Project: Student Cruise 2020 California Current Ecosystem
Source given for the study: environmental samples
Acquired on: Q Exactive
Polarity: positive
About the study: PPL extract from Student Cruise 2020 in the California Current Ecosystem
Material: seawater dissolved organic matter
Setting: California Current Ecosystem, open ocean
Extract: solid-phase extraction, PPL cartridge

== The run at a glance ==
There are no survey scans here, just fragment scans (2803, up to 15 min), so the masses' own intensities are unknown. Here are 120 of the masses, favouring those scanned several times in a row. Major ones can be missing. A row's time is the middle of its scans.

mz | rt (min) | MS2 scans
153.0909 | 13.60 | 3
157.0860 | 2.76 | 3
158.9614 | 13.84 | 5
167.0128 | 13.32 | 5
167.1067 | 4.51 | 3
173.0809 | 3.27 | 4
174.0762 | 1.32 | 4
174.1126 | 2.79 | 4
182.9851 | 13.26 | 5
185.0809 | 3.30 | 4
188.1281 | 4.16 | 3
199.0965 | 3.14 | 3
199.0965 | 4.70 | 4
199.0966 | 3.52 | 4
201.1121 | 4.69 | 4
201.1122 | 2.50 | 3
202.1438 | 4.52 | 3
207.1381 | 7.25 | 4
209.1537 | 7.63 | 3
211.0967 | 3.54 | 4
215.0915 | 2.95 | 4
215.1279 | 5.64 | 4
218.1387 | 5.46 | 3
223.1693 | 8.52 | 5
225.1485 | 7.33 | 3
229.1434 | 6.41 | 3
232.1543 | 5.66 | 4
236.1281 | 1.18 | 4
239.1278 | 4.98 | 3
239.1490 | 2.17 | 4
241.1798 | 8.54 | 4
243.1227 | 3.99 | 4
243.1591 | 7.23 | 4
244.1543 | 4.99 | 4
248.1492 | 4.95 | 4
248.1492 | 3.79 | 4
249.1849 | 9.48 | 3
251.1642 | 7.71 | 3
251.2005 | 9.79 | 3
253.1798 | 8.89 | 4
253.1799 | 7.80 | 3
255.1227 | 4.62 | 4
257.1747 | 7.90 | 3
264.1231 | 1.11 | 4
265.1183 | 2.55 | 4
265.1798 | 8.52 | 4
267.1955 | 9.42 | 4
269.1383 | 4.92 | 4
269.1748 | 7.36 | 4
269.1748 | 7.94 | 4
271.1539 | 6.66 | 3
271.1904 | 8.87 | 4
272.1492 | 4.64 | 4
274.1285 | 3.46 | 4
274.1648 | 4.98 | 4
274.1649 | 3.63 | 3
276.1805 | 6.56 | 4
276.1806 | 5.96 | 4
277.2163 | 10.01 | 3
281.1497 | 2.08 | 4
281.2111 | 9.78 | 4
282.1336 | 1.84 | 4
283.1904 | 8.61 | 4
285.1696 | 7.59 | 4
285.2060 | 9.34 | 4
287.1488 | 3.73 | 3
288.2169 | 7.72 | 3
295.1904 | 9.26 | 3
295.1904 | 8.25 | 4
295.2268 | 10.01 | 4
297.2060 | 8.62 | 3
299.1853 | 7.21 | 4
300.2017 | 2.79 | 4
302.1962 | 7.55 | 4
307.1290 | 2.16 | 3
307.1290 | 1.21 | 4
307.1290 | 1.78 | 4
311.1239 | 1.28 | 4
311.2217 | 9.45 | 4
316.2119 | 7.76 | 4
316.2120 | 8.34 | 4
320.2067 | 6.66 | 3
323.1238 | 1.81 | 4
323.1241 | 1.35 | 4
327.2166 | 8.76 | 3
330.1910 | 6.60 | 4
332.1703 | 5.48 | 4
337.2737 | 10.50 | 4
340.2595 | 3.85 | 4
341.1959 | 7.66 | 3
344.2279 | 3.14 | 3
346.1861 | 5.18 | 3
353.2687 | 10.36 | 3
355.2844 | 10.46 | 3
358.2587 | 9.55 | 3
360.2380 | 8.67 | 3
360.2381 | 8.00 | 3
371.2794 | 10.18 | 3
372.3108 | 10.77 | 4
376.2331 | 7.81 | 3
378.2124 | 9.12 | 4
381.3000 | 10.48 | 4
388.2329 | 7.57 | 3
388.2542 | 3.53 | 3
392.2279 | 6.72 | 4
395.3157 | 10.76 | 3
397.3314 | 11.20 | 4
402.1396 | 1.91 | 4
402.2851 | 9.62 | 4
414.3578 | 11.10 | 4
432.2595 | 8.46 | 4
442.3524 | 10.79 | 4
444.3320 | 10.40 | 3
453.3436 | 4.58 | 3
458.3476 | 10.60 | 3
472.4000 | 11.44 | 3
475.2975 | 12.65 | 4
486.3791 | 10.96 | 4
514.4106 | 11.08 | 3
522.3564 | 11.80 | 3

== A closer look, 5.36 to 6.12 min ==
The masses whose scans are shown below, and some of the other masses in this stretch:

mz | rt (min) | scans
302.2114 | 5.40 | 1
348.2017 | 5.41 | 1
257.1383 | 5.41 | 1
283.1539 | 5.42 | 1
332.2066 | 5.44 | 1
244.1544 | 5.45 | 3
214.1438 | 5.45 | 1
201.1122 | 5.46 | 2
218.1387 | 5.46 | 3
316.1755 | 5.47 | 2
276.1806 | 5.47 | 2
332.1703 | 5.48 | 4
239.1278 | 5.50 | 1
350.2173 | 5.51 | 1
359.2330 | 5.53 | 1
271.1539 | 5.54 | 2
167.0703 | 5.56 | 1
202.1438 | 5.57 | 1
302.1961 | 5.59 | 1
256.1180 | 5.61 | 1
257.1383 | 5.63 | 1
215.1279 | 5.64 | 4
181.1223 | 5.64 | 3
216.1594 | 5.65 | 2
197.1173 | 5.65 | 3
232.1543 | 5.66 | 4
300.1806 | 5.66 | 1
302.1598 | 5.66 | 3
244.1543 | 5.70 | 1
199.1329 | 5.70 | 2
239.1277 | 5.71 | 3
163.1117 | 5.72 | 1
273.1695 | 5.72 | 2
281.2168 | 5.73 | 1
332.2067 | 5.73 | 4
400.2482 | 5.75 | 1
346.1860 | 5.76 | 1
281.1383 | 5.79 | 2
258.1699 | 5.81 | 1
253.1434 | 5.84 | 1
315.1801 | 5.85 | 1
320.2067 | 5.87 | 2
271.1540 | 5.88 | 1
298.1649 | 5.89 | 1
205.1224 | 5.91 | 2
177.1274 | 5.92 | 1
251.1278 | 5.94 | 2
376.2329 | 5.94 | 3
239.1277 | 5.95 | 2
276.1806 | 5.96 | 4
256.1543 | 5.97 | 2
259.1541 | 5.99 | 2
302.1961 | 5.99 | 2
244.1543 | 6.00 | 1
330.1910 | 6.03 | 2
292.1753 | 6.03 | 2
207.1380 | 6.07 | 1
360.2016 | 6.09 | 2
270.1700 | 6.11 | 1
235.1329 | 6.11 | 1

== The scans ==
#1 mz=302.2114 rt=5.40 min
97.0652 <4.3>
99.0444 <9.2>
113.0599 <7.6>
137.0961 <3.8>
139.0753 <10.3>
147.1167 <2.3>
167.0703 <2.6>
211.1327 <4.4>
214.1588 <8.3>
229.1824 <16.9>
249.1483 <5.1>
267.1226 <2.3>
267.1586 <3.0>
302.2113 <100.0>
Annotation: Best ion formula, uncertain: C19H28NO2+. Estimated probability 0.87.
Peak assignments: 97.0652: C6H9O+; 99.0444: C5H7O2+; 113.0599: C6H9O2+; 214.1588: C15H20N+; 229.1824: C16H23N+•; 302.2113: C19H28NO2+ (precursor)

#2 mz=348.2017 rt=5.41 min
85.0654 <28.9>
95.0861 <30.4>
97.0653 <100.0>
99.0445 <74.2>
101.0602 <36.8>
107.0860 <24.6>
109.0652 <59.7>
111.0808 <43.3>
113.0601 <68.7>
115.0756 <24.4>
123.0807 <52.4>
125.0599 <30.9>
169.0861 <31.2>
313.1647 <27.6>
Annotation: C16H30NO7+; most likely C16H26O7 as [M+NH4]+. No structure assigned. Estimated probability 0.88.
Peak assignments: 85.0654: C5H9O+; 95.0861: C7H11+; 97.0653: C6H9O+; 99.0445: C5H7O2+; 101.0602: C5H9O2+; 107.0860: C8H11+; 109.0652: C7H9O+; 111.0808: C7H11O+; 113.0601: C6H9O2+; 115.0756: C6H11O2+; 125.0599: C7H9O2+; 169.0861: C9H13O3+; 313.1647: C16H25O6+

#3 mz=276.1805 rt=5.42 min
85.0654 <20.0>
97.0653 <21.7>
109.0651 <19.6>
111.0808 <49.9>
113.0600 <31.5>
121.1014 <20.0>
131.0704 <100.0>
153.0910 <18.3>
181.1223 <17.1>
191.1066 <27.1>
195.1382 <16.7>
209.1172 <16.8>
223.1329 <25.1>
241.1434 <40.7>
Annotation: C13H26NO5+; most likely C13H22O5 as [M+NH4]+. No structure assigned. Estimated probability 0.85.
Peak assignments: 85.0654: C5H9O+; 97.0653: C6H9O+; 109.0651: C7H9O+; 111.0808: C7H11O+; 113.0600: C6H9O2+; 131.0704: C6H11O3+; 181.1223: C11H17O2+; 191.1066: C12H15O2+; 195.1382: C12H19O2+; 209.1172: C12H17O3+; 223.1329: C13H19O3+; 241.1434: C13H21O4+

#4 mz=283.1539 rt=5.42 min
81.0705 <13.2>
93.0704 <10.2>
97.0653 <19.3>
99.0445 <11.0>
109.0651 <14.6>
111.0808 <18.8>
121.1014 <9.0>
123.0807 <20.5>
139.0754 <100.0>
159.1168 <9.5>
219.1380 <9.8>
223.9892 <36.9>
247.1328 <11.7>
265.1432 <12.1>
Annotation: C15H23O5+; most likely C15H22O5 as [M+H]+. No structure assigned. Estimated probability 0.76.
Ranked candidates for C15H22O5 [M+H]+: artemisinin, CC1CCC2C(C)C(=O)OC3OC4(C)CCC1C32OO4: 0.09; Mitibetaimol E, CC1(C)C=CC(=O)C2(C)OC2C(O)CC2(C)OC2C1O: 0.06; CC1CCC2CC(=O)OC3(C)OC4(C)CCC1C23OO4: 0.05; something else: 0.80
Peak assignments: 81.0705: C6H9+; 93.0704: C7H9+; 97.0653: C6H9O+; 99.0445: C5H7O2+; 109.0651: C7H9O+; 111.0808: C7H11O+; 159.1168: C12H15+; 219.1380: C14H19O2+; 247.1328: C15H19O3+; 265.1432: C15H21O4+

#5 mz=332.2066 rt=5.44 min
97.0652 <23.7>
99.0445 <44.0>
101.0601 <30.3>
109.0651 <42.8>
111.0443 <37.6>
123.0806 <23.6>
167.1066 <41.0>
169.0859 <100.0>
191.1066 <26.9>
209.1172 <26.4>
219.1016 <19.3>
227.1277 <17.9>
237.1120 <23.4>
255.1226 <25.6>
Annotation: C16H30NO6+; most likely C16H26O6 as [M+NH4]+. No structure assigned. This scan alone may not settle the call. Estimated probability 0.90.
Peak assignments: 97.0652: C6H9O+; 99.0445: C5H7O2+; 101.0601: C5H9O2+; 109.0651: C7H9O+; 111.0443: C6H7O2+; 167.1066: C10H15O2+; 169.0859: C9H13O3+; 219.1016: C13H15O3+; 227.1277: C12H19O4+; 237.1120: C13H17O4+; 255.1226: C13H19O5+

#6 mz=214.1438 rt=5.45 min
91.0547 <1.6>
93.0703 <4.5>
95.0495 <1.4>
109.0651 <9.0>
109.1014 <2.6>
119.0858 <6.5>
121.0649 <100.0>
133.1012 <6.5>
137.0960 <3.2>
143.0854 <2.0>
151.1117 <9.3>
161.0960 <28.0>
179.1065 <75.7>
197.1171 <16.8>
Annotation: C11H20NO3+; most likely C11H16O3 as [M+NH4]+. No structure assigned. Estimated probability 0.99.
Peak assignments: 93.0703: C7H9+; 109.0651: C7H9O+; 119.0858: C9H11+; 121.0649: C8H9O+; 151.1117: C10H15O+; 161.0960: C11H13O+; 179.1065: C11H15O2+; 197.1171: C11H17O3+

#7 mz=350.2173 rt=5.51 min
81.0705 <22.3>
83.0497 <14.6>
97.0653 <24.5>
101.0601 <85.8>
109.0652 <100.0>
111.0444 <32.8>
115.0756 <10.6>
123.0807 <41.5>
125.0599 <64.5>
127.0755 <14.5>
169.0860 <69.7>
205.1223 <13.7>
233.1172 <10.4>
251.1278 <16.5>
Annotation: Best ion formula, uncertain: C16H32NO7+. This spectrum alone may not be enough to confirm it. Estimated probability 0.61.
Peak assignments: 81.0705: C6H9+; 83.0497: C5H7O+; 97.0653: C6H9O+; 101.0601: C5H9O2+; 109.0652: C7H9O+; 111.0444: C6H7O2+; 115.0756: C6H11O2+; 125.0599: C7H9O2+; 127.0755: C7H11O2+; 169.0860: C9H13O3+; 205.1223: C13H17O2+; 233.1172: C14H17O3+; 251.1278: C14H19O4+

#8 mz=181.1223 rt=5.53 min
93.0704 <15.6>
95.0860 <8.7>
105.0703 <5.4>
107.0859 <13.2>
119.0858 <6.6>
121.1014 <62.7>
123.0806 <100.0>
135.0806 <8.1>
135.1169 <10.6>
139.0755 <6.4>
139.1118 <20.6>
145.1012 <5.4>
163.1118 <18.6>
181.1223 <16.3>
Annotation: Composition C11H17O2+; not identified further. May be an in-source fragment. Estimated probability 1.00.
Peak assignments: 93.0704: C7H9+; 95.0860: C7H11+; 105.0703: C8H9+; 107.0859: C8H11+; 119.0858: C9H11+; 135.0806: C9H11O+; 139.1118: C9H15O+; 145.1012: C11H13+; 163.1118: C11H15O+; 181.1223: C11H17O2+ (precursor)

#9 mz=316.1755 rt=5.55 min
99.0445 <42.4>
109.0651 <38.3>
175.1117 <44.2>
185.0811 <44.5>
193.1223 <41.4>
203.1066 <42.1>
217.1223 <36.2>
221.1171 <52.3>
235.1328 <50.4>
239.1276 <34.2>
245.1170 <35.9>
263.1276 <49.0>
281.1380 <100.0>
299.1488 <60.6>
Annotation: C15H26NO6+; most likely C15H22O6 as [M+NH4]+. No structure assigned. Estimated probability 0.99.
Peak assignments: 99.0445: C5H7O2+; 109.0651: C7H9O+; 175.1117: C12H15O+; 185.0811: C9H13O4+; 193.1223: C12H17O2+; 203.1066: C13H15O2+; 217.1223: C14H17O2+; 221.1171: C13H17O3+; 235.1328: C14H19O3+; 239.1276: C13H19O4+; 245.1170: C15H17O3+; 263.1276: C15H19O4+; 299.1488: C15H23O6+

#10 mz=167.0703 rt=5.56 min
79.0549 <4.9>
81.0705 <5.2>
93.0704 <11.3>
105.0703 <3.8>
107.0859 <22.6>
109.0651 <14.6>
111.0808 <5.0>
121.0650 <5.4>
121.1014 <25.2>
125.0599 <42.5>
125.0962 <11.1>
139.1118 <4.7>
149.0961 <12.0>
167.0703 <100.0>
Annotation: C9H11O3+; most likely C9H10O3 as [M+H]+. No structure assigned. Estimated probability 0.73.
Peak assignments: 79.0549: C6H7+; 81.0705: C6H9+; 93.0704: C7H9+; 105.0703: C8H9+; 109.0651: C7H9O+; 111.0808: C7H11O+; 121.0650: C8H9O+; 125.0599: C7H9O2+; 167.0703: C9H11O3+ (precursor)

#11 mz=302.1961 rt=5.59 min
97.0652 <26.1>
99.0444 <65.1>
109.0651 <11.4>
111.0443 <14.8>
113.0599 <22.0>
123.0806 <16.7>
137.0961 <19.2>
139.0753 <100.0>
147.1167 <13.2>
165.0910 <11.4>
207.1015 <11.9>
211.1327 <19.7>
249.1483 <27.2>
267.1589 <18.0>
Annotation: C15H28NO5+; most likely C15H24O5 as [M+NH4]+. No structure assigned. Estimated probability 1.00.
Ranked candidates for C15H24O5 [M+NH4]+: Dihydroartemisinin, CC1CCC2C(C)C(O)OC3OC4(C)CCC1C32OO4: 0.12; something else: 0.88
Peak assignments: 97.0652: C6H9O+; 99.0444: C5H7O2+; 109.0651: C7H9O+; 111.0443: C6H7O2+; 113.0599: C6H9O2+; 165.0910: C10H13O2+; 207.1015: C12H15O3+; 211.1327: C12H19O3+; 249.1483: C15H21O3+; 267.1589: C15H23O4+

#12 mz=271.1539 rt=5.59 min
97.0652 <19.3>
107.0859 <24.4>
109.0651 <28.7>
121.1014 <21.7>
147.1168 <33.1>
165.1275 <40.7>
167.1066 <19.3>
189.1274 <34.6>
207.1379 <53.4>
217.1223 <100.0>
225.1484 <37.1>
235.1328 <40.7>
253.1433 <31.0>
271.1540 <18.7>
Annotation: Composition C14H23O5+; not identified further. Estimated probability 0.99.
Peak assignments: 97.0652: C6H9O+; 107.0859: C8H11+; 109.0651: C7H9O+; 165.1275: C11H17O+; 167.1066: C10H15O2+; 189.1274: C13H17O+; 207.1379: C13H19O2+; 217.1223: C14H17O2+; 225.1484: C13H21O3+; 235.1328: C14H19O3+; 253.1433: C14H21O4+; 271.1540: C14H23O5+ (precursor)

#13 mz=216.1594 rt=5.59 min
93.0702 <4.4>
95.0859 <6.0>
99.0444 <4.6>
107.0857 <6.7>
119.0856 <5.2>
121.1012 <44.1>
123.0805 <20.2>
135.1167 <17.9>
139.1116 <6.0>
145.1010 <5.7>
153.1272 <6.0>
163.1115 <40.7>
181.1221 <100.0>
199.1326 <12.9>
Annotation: C11H22NO3+; most likely C11H18O3 as [M+NH4]+. No structure assigned. Estimated probability 0.98.
Ranked candidates for C11H18O3 [M+NH4]+: 5-(6-oxoheptyl)oxolan-2-one, CC(=O)CCCCCC1CCC(=O)O1: 0.30; undecane-2,5,10-trione, CC(=O)CCCCC(=O)CCC(C)=O: 0.12; CC(=O)CCCCC1OC(=O)CC1C (in silico): 0.04; something else: 0.54
Peak assignments: 93.0702: C7H9+; 95.0859: C7H11+; 99.0444: C5H7O2+; 107.0857: C8H11+; 119.0856: C9H11+; 139.1116: C9H15O+; 145.1010: C11H13+; 153.1272: C10H17O+; 163.1115: C11H15O+; 181.1221: C11H17O2+; 199.1326: C11H19O3+

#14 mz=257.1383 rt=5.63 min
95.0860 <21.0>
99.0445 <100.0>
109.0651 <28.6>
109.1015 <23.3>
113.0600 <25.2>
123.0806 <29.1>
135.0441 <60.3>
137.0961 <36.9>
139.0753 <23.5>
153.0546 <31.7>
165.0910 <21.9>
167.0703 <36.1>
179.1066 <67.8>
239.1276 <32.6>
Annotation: C13H21O5+; most likely C13H20O5 as [M+H]+. No structure assigned. Estimated probability 0.85.
Peak assignments: 95.0860: C7H11+; 99.0445: C5H7O2+; 109.0651: C7H9O+; 109.1015: C8H13+; 113.0600: C6H9O2+; 135.0441: C8H7O2+; 153.0546: C8H9O3+; 165.0910: C10H13O2+; 167.0703: C9H11O3+; 179.1066: C11H15O2+; 239.1276: C13H19O4+

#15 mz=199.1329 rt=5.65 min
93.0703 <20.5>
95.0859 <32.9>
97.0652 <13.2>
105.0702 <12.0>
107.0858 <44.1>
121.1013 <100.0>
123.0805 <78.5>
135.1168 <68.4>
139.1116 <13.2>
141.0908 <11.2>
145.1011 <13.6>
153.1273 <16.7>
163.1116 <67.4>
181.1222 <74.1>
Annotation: Elutes with scan 13, and together they fit one molecule, C11H18O3, as [M+NH4]+ there and [M+H]+ here. The ion is then C11H19O3+.
Peak assignments: 93.0703: C7H9+; 95.0859: C7H11+; 97.0652: C6H9O+; 105.0702: C8H9+; 107.0858: C8H11+; 139.1116: C9H15O+; 145.1011: C11H13+; 153.1273: C10H17O+; 163.1116: C11H15O+; 181.1222: C11H17O2+

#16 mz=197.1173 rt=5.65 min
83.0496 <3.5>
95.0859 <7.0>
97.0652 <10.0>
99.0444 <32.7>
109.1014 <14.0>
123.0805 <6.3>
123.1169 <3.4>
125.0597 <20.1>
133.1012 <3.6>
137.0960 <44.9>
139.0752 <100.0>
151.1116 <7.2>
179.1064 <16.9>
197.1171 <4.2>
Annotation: Composition C11H17O3+; not identified further. Estimated probability 1.00.
Peak assignments: 95.0859: C7H11+; 97.0652: C6H9O+; 99.0444: C5H7O2+; 109.1014: C8H13+; 125.0597: C7H9O2+; 151.1116: C10H15O+; 179.1064: C11H15O2+; 197.1171: C11H17O3+ (precursor)

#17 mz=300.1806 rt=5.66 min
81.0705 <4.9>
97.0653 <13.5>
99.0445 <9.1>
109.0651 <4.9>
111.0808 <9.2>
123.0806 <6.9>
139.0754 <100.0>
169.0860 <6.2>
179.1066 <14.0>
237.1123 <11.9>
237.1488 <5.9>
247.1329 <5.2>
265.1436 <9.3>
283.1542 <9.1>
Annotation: Composition C15H26NO5+; not identified further. Estimated probability 1.00.
Peak assignments: 81.0705: C6H9+; 97.0653: C6H9O+; 99.0445: C5H7O2+; 109.0651: C7H9O+; 111.0808: C7H11O+; 169.0860: C9H13O3+; 179.1066: C11H15O2+; 237.1123: C13H17O4+; 237.1488: C14H21O3+; 247.1329: C15H19O3+; 265.1436: C15H21O4+; 283.1542: C15H23O5+

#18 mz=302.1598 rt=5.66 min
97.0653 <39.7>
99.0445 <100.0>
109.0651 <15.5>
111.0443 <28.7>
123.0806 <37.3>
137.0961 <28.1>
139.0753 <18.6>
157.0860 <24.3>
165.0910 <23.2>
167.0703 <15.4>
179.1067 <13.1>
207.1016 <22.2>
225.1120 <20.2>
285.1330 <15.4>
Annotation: C14H24NO6+; most likely C14H20O6 as [M+NH4]+. No structure assigned. Estimated probability 0.97.
Peak assignments: 97.0653: C6H9O+; 99.0445: C5H7O2+; 109.0651: C7H9O+; 111.0443: C6H7O2+; 157.0860: C8H13O3+; 165.0910: C10H13O2+; 167.0703: C9H11O3+; 179.1067: C11H15O2+; 207.1016: C12H15O3+; 225.1120: C12H17O4+

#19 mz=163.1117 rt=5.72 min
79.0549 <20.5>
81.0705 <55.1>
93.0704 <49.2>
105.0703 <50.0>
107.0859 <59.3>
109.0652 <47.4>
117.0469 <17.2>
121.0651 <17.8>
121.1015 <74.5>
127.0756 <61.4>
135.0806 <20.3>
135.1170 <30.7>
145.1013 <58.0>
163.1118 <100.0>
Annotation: Elutes with scan 13, and the two masses fit one molecule, C11H18O3, as [M+NH4]+ there and [M+H-2H2O]+ here. The ion is then C11H15O+.
Peak assignments: 79.0549: C6H7+; 81.0705: C6H9+; 93.0704: C7H9+; 105.0703: C8H9+; 107.0859: C8H11+; 109.0652: C7H9O+; 121.0651: C8H9O+; 135.0806: C9H11O+; 145.1013: C11H13+; 163.1118: C11H15O+ (precursor)

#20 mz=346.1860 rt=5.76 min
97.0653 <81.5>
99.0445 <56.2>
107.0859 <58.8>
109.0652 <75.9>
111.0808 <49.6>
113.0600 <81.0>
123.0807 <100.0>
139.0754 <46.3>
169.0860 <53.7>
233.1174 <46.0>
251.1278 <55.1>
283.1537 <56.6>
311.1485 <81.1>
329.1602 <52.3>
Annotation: C16H28NO7+; most likely C16H24O7 as [M+NH4]+. No structure assigned. Estimated probability 0.92.
Peak assignments: 97.0653: C6H9O+; 99.0445: C5H7O2+; 107.0859: C8H11+; 109.0652: C7H9O+; 111.0808: C7H11O+; 113.0600: C6H9O2+; 169.0860: C9H13O3+; 233.1174: C14H17O3+; 251.1278: C14H19O4+; 329.1602: C16H25O7+

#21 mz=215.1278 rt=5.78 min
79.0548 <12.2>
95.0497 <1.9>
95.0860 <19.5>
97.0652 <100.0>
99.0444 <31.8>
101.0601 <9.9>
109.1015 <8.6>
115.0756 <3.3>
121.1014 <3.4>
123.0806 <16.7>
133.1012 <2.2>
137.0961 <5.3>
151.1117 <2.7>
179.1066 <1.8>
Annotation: C11H19O4+; most likely C11H18O4 as [M+H]+. No structure assigned. Estimated probability 0.92.
Peak assignments: 79.0548: C6H7+; 95.0860: C7H11+; 97.0652: C6H9O+; 99.0444: C5H7O2+; 101.0601: C5H9O2+; 109.1015: C8H13+

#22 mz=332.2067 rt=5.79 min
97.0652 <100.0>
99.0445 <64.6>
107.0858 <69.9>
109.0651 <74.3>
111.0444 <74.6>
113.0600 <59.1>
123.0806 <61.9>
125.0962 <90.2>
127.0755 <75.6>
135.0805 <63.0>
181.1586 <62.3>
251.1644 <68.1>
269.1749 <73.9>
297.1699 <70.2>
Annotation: Composition C16H30NO6+; not identified further. Estimated probability 0.98.
Peak assignments: 97.0652: C6H9O+; 99.0445: C5H7O2+; 107.0858: C8H11+; 109.0651: C7H9O+; 111.0444: C6H7O2+; 113.0600: C6H9O2+; 127.0755: C7H11O2+; 135.0805: C9H11O+; 181.1586: C12H21O+; 251.1644: C15H23O3+; 269.1749: C15H25O4+; 297.1699: C16H25O5+

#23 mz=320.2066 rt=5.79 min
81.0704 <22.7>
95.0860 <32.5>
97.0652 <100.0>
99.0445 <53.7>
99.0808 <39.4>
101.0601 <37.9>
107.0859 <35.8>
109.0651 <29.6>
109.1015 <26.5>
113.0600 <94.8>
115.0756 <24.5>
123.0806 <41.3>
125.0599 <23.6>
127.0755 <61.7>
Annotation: C15H30NO6+; most likely C15H26O6 as [M+NH4]+. No structure assigned. Estimated probability 0.94.
Ranked candidates for C15H26O6 [M+NH4]+: CC1(C)OCC(C2OC(C)(C)OC2C2COC(C)(C)O2)O1: 0.16; something else: 0.84
Peak assignments: 81.0704: C6H9+; 95.0860: C7H11+; 97.0652: C6H9O+; 99.0445: C5H7O2+; 99.0808: C6H11O+; 101.0601: C5H9O2+; 107.0859: C8H11+; 109.0651: C7H9O+; 109.1015: C8H13+; 113.0600: C6H9O2+; 115.0756: C6H11O2+; 125.0599: C7H9O2+; 127.0755: C7H11O2+

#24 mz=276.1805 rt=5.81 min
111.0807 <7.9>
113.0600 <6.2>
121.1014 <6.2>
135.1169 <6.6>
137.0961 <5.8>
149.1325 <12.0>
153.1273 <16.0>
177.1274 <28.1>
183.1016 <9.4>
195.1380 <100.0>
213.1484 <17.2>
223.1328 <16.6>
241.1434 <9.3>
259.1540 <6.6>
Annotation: C13H26NO5+; most likely C13H22O5 as [M+NH4]+. No structure assigned. Estimated probability 0.97.
Peak assignments: 111.0807: C7H11O+; 113.0600: C6H9O2+; 149.1325: C11H17+; 153.1273: C10H17O+; 177.1274: C12H17O+; 183.1016: C10H15O3+; 195.1380: C12H19O2+; 213.1484: C12H21O3+; 223.1328: C13H19O3+; 241.1434: C13H21O4+; 259.1540: C13H23O5+

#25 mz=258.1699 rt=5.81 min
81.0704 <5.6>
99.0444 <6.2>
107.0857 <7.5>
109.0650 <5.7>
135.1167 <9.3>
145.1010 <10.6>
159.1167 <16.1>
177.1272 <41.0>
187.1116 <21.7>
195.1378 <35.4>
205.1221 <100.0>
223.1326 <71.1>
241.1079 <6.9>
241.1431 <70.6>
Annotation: C13H24NO4+; most likely C13H20O4 as [M+NH4]+. No structure assigned. Estimated probability 0.98.
Peak assignments: 81.0704: C6H9+; 99.0444: C5H7O2+; 107.0857: C8H11+; 109.0650: C7H9O+; 145.1010: C11H13+; 159.1167: C12H15+; 177.1272: C12H17O+; 187.1116: C13H15O+; 195.1378: C12H19O2+; 205.1221: C13H17O2+; 223.1326: C13H19O3+

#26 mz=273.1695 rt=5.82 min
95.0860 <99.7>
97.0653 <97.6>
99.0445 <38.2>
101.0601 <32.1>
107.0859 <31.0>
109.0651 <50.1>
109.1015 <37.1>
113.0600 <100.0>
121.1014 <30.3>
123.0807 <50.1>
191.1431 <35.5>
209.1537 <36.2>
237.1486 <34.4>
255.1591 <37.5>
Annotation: C14H25O5+; most likely C14H24O5 as [M+H]+. No structure assigned. Estimated probability 0.81.
Peak assignments: 95.0860: C7H11+; 97.0653: C6H9O+; 99.0445: C5H7O2+; 101.0601: C5H9O2+; 107.0859: C8H11+; 109.0651: C7H9O+; 109.1015: C8H13+; 113.0600: C6H9O2+; 191.1431: C13H19O+; 209.1537: C13H21O2+; 237.1486: C14H21O3+; 255.1591: C14H23O4+

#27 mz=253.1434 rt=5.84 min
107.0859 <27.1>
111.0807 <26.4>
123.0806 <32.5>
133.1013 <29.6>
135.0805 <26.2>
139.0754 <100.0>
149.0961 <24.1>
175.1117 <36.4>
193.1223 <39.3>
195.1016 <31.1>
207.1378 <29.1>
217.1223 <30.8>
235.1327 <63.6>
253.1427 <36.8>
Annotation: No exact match. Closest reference: artemisinin, CC1CCC2C(C)C(=O)OC3OC4(C)CCC1C32OO4 ([M+H-H2O]+ 265.1434), shifted by -12.0000 (-C). That gives C14H21O4+. Treat the relationship as a lead only.
Peak assignments: 107.0859: C8H11+; 111.0807: C7H11O+; 135.0805: C9H11O+; 149.0961: C10H13O+; 175.1117: C12H15O+; 193.1223: C12H17O2+; 195.1016: C11H15O3+; 207.1378: C13H19O2+; 217.1223: C14H17O2+; 235.1327: C14H19O3+; 253.1427: C14H21O4+ (precursor)

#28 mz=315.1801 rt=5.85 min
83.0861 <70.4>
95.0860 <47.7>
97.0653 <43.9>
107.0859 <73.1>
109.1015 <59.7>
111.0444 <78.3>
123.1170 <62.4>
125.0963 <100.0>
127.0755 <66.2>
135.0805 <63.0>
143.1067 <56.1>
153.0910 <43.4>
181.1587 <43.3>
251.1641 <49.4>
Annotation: Composition C16H27O6+; not identified further. Estimated probability 0.97.
Peak assignments: 83.0861: C6H11+; 95.0860: C7H11+; 97.0653: C6H9O+; 107.0859: C8H11+; 109.1015: C8H13+; 111.0444: C6H7O2+; 127.0755: C7H11O2+; 135.0805: C9H11O+; 143.1067: C8H15O2+; 153.0910: C9H13O2+; 181.1587: C12H21O+; 251.1641: C15H23O3+

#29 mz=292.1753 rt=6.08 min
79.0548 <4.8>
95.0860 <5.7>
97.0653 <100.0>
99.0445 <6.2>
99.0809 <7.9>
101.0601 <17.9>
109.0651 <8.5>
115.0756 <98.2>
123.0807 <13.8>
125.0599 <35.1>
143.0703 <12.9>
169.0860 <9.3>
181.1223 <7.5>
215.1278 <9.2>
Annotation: C13H26NO6+; most likely C13H22O6 as [M+NH4]+. No structure assigned. Estimated probability 0.85.
Peak assignments: 79.0548: C6H7+; 95.0860: C7H11+; 97.0653: C6H9O+; 99.0445: C5H7O2+; 99.0809: C6H11O+; 101.0601: C5H9O2+; 109.0651: C7H9O+; 115.0756: C6H11O2+; 125.0599: C7H9O2+; 143.0703: C7H11O3+; 181.1223: C11H17O2+; 215.1278: C11H19O4+

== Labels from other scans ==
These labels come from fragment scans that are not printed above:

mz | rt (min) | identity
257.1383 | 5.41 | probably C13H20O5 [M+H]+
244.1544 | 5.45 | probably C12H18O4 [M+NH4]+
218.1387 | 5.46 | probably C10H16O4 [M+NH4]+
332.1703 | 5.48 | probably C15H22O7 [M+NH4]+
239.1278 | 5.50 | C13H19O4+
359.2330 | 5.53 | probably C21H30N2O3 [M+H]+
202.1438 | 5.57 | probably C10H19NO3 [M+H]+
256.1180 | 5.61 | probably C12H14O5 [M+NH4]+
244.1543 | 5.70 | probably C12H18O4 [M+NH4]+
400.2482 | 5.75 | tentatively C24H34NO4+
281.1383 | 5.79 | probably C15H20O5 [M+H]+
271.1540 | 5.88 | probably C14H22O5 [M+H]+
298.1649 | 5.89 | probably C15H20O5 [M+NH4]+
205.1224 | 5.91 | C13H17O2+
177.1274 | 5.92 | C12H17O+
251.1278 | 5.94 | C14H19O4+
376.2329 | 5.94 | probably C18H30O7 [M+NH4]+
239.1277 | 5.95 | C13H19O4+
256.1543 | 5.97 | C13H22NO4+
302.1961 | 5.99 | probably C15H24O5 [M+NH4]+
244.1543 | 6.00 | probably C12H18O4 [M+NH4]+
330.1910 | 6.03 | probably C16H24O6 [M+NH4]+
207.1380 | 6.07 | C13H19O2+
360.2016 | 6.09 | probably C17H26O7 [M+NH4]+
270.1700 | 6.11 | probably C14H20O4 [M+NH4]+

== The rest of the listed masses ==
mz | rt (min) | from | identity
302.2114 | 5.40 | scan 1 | tentatively C19H28NO2+
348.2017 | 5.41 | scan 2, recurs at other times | probably C16H26O7 [M+NH4]+ (perhaps background, or a peak's tail)
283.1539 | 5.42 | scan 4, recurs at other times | probably C15H22O5 [M+H]+ (perhaps background, or a peak's tail)
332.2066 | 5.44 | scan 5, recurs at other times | probably C16H26O6 [M+NH4]+ (perhaps background, or a peak's tail)
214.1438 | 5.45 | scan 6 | probably C11H16O3 [M+NH4]+
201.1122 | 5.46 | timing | probably [M+H]+ of the molecule that gives 218.1387 (C10H16O4)
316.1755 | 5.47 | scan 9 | probably C15H22O6 [M+NH4]+
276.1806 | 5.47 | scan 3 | probably C13H22O5 [M+NH4]+
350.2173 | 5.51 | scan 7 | tentatively C16H32NO7+
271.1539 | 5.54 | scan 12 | C14H23O5+
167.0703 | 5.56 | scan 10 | probably C9H10O3 [M+H]+
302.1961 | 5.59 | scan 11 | probably C15H24O5 [M+NH4]+
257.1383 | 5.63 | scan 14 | probably C13H20O5 [M+H]+
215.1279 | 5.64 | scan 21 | probably C11H18O4 [M+H]+
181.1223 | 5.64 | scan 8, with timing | probably [M+H-H2O]+ of the molecule that gives 199.1329 (C11H18O3)
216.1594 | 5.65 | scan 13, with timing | probably [M+NH4]+ of the molecule that gives 199.1329 (C11H18O3)
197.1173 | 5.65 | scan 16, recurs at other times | C11H17O3+ (perhaps background, or a peak's tail)
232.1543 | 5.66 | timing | probably [M+NH4]+ of the molecule that gives 215.1279 (C11H18O4)
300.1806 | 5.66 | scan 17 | C15H26NO5+
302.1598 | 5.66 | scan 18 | probably C14H20O6 [M+NH4]+
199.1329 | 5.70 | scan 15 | probably C11H18O3 [M+H]+
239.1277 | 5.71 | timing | probably [M+H-H2O]+ of the molecule that gives 257.1383 (C13H20O5)
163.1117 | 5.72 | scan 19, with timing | probably [M+H-2H2O]+ of the molecule that gives 199.1329 (C11H18O3)
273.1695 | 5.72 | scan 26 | probably C14H24O5 [M+H]+
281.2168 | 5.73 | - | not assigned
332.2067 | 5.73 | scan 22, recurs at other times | C16H30NO6+ (perhaps background, or a peak's tail)
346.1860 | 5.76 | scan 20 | probably C16H24O7 [M+NH4]+
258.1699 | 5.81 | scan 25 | probably C13H20O4 [M+NH4]+
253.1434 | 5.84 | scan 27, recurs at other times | C14H21O4+ (perhaps background, or a peak's tail)
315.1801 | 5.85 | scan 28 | C16H27O6+
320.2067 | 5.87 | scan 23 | probably C15H26O6 [M+NH4]+
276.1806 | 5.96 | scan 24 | probably C13H22O5 [M+NH4]+
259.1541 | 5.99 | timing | probably [M+H]+ of the molecule that gives 276.1806 (C13H22O5)
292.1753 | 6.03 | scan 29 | probably C13H22O6 [M+NH4]+
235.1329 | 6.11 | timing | probably [M+H-H2O]+ of the molecule that gives 270.1700 (C14H20O4)

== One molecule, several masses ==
- At 5.46 min, 2 masses probably come from one molecule, C10H16O4: 218.1387 [M+NH4]+ and 201.1122 [M+H]+.
- At 5.63 min, 2 masses probably come from one molecule, C13H20O5: 257.1383 [M+H]+ and 239.1277 [M+H-H2O]+.
- At 5.64 min, 2 masses probably come from one molecule, C11H18O4: 215.1279 [M+H]+ and 232.1543 [M+NH4]+.
- At 5.70 min, 4 masses probably come from one molecule, C11H18O3: 199.1329 [M+H]+, 216.1594 [M+NH4]+, 181.1223 [M+H-H2O]+ and 163.1117 [M+H-2H2O]+.
- At 5.96 min, 2 masses probably come from one molecule, C13H22O5: 276.1806 [M+NH4]+ and 259.1541 [M+H]+.
- At 6.11 min, 2 masses probably come from one molecule, C14H20O4: 270.1700 [M+NH4]+ and 235.1329 [M+H-H2O]+.